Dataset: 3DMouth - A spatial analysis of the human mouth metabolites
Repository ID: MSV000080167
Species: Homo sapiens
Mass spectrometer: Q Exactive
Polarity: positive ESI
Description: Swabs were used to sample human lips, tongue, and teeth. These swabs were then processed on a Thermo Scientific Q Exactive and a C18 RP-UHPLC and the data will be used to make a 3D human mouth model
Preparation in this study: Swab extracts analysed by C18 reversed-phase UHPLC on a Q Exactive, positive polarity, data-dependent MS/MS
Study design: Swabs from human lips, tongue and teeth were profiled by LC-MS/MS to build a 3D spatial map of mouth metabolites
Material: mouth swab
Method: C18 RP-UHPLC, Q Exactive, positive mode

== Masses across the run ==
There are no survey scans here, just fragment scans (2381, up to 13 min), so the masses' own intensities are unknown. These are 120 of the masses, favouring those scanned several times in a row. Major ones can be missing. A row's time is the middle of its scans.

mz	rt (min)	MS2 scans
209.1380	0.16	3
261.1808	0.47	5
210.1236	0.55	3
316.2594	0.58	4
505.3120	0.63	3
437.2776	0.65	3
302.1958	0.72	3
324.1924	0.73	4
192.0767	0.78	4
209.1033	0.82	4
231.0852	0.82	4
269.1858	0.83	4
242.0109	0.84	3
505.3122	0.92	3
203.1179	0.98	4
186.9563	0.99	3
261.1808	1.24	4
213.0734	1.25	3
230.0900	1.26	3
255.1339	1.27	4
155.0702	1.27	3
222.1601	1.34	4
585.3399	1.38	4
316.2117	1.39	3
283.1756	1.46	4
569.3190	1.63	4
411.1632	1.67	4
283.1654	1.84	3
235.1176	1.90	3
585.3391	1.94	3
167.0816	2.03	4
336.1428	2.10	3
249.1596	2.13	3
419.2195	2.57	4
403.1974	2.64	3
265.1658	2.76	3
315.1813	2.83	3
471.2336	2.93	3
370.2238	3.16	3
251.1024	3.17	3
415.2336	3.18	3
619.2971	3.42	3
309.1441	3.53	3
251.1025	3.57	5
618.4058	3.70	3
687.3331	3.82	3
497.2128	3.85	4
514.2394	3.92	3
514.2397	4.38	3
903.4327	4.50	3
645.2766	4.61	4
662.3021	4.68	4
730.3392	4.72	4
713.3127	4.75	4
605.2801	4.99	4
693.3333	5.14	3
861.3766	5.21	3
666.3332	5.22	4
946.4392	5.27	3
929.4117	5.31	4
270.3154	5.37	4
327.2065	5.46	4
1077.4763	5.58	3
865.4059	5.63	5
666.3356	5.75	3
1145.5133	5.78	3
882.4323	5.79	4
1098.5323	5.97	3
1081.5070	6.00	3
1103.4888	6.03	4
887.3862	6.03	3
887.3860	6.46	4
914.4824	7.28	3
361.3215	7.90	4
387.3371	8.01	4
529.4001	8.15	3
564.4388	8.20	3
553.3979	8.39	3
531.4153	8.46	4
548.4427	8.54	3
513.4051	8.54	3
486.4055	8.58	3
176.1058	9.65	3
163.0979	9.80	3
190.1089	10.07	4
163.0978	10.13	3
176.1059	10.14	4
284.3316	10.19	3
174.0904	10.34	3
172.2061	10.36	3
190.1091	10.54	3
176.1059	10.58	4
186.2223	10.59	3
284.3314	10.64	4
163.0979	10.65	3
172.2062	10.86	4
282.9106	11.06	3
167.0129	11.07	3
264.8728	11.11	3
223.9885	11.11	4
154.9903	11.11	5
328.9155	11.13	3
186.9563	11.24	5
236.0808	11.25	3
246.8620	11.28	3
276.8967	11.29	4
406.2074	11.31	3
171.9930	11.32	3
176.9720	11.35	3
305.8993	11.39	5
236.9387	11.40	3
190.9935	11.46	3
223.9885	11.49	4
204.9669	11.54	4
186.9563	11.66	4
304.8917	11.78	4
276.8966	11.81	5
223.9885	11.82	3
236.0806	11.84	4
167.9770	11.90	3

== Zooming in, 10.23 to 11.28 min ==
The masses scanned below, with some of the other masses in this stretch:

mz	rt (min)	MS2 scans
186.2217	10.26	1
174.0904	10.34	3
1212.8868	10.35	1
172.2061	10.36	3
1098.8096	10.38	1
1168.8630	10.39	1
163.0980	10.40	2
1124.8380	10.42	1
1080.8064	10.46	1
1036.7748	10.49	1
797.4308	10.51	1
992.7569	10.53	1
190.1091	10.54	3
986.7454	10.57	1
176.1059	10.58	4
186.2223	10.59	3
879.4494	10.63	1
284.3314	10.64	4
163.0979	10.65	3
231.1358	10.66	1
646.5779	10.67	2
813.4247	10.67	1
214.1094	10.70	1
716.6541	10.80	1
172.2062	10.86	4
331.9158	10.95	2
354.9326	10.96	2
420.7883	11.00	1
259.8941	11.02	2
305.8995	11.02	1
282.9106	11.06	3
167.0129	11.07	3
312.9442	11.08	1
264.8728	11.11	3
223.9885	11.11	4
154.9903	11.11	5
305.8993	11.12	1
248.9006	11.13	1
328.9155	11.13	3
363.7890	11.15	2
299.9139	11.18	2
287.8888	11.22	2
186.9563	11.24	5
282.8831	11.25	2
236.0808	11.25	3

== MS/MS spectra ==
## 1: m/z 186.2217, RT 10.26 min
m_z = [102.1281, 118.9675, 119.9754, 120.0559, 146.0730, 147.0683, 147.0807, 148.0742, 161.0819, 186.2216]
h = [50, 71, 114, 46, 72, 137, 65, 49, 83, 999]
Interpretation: Best ion formula, uncertain: C12H28N+. May be an in-source fragment.

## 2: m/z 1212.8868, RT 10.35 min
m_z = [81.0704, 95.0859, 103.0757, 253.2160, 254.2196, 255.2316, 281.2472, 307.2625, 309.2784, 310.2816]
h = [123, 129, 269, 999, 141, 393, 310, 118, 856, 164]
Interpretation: Not annotated.

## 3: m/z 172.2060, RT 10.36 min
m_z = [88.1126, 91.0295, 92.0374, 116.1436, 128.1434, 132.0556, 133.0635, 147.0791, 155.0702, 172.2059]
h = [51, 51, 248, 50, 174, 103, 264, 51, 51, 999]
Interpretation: Best ion formula, uncertain: C11H26N+. This spectrum alone may not be enough to confirm it.

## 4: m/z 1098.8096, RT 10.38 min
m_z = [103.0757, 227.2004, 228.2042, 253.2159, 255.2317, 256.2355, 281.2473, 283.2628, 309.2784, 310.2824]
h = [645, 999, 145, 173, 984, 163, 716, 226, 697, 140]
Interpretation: No annotation.

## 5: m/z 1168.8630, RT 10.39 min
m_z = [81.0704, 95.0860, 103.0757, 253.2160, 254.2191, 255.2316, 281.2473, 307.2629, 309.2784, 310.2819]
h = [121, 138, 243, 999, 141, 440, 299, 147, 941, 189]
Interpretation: Not annotated.

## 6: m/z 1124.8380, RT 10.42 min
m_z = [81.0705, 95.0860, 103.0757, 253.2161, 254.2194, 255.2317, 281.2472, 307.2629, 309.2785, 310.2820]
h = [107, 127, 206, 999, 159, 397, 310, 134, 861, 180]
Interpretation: No confident match or formula.

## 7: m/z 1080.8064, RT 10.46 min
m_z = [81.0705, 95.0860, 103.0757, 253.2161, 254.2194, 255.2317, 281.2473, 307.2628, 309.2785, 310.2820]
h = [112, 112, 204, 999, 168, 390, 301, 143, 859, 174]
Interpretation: Unassigned.

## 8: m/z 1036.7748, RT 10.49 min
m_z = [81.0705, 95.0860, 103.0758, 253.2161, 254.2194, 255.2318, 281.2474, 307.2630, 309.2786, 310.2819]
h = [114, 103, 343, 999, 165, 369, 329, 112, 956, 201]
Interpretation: Low-mass fragments fit 81.0705 C6H9+.

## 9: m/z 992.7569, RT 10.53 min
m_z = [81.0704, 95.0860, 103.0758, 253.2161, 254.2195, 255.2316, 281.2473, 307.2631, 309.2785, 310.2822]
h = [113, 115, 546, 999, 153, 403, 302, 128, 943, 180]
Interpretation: No annotation.

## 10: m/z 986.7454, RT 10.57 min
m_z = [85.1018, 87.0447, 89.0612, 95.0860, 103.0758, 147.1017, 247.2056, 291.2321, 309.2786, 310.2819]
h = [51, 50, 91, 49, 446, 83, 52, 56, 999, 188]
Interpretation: Best ion formula, uncertain: C55H104NO13+.
Structure candidates for C55H100O13 [M+NH4]+, most likely first:
CCCCCCCCC=CCCCCCCCC(=O)OCCOCCOCCOCCOCCOCCOCCOCCOCCOCCOCCOc1ccc(CCCCCCCCC)cc1 (in silico) (0.17)
other (0.83)
Peak formulas, by exact mass:
309.2786 = C20H37O2+
291.2321 = C19H31O2+
247.2056 = C17H27O+
147.1017 = C7H15O3+
103.0758 = C5H11O2+
95.0860 = C7H11+
87.0447 = C4H7O2+
85.1018 = C6H13+

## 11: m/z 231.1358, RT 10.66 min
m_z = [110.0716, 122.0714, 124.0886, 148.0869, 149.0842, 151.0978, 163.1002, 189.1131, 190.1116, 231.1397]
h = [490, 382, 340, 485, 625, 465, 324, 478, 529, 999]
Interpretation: No annotation.

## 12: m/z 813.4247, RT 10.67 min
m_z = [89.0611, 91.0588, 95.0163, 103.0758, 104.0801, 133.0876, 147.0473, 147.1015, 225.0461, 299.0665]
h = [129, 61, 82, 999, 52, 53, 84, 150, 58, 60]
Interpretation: Low-mass fragments fit 89.0611 C4H9O2+.

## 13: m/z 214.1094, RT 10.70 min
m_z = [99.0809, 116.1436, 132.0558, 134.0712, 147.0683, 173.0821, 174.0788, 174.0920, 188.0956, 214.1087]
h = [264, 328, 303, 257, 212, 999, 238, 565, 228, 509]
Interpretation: The ion is C11H12N5+. A better scan would help confirm this.
Peak formulas, by exact mass:
214.1087 = precursor
188.0956 = C9H10N5+ (loss of C2H2)
174.0788 = C8H8N5+ (loss of C3H4)
147.0683 = C7H7N4+ (loss of C4H5N)
134.0712 = C7H8N3+ (loss of C4H4N2)
132.0558 = C7H6N3+ (loss of C4H6N2)

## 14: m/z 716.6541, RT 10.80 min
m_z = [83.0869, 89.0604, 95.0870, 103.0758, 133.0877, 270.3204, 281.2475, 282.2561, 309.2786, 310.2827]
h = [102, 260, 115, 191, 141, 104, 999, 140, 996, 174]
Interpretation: Low-mass fragments fit 95.0870 C7H11+, 89.0604 C4H9O2+, 83.0869 C6H11+. Often a marker: 89.0604 (polyethylene glycol unit); isomers are possible.

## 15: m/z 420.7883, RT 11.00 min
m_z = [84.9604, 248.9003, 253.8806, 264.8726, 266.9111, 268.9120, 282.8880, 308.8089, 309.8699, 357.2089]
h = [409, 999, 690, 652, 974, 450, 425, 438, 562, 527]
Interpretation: Likely inorganic or metal-containing ion.

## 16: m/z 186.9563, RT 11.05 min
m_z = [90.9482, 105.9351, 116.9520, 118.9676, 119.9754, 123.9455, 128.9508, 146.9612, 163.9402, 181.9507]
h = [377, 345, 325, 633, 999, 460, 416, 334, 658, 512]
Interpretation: Likely inorganic or metal-containing ion.

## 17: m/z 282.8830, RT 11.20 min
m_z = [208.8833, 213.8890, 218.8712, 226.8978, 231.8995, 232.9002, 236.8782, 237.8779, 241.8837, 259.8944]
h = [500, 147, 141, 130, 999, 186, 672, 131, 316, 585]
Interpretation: Likely inorganic or metal-containing ion.

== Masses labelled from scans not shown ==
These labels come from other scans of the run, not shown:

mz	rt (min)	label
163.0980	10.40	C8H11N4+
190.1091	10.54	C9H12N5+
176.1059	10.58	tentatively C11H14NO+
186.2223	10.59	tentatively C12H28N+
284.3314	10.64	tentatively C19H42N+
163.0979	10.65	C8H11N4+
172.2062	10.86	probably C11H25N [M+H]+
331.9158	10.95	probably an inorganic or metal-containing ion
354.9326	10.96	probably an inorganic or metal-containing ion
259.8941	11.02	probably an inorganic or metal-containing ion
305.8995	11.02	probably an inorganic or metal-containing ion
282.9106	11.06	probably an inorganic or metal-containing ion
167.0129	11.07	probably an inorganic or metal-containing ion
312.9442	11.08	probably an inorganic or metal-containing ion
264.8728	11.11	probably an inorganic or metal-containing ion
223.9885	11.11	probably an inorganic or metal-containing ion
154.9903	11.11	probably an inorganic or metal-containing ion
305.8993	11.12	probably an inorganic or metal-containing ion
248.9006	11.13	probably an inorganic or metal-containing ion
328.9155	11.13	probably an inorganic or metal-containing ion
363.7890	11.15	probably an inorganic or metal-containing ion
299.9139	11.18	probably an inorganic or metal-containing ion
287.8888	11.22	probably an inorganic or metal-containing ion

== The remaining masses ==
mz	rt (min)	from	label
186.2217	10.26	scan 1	tentatively C12H28N+
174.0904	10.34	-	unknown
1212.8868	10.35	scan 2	unknown
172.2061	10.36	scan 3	tentatively C11H26N+
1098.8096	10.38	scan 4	unknown
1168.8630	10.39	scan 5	unknown
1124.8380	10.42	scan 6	unknown
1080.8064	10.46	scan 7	unknown
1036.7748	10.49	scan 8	unknown
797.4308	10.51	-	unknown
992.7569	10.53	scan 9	unknown
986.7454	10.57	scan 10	tentatively C55H104NO13+
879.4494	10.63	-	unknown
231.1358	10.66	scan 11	unknown
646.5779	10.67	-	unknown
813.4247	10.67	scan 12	unknown
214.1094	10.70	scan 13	probably C11H12N5+
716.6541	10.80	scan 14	unknown
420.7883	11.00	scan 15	probably an inorganic or metal-containing ion
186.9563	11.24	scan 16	probably an inorganic or metal-containing ion
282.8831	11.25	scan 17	probably an inorganic or metal-containing ion
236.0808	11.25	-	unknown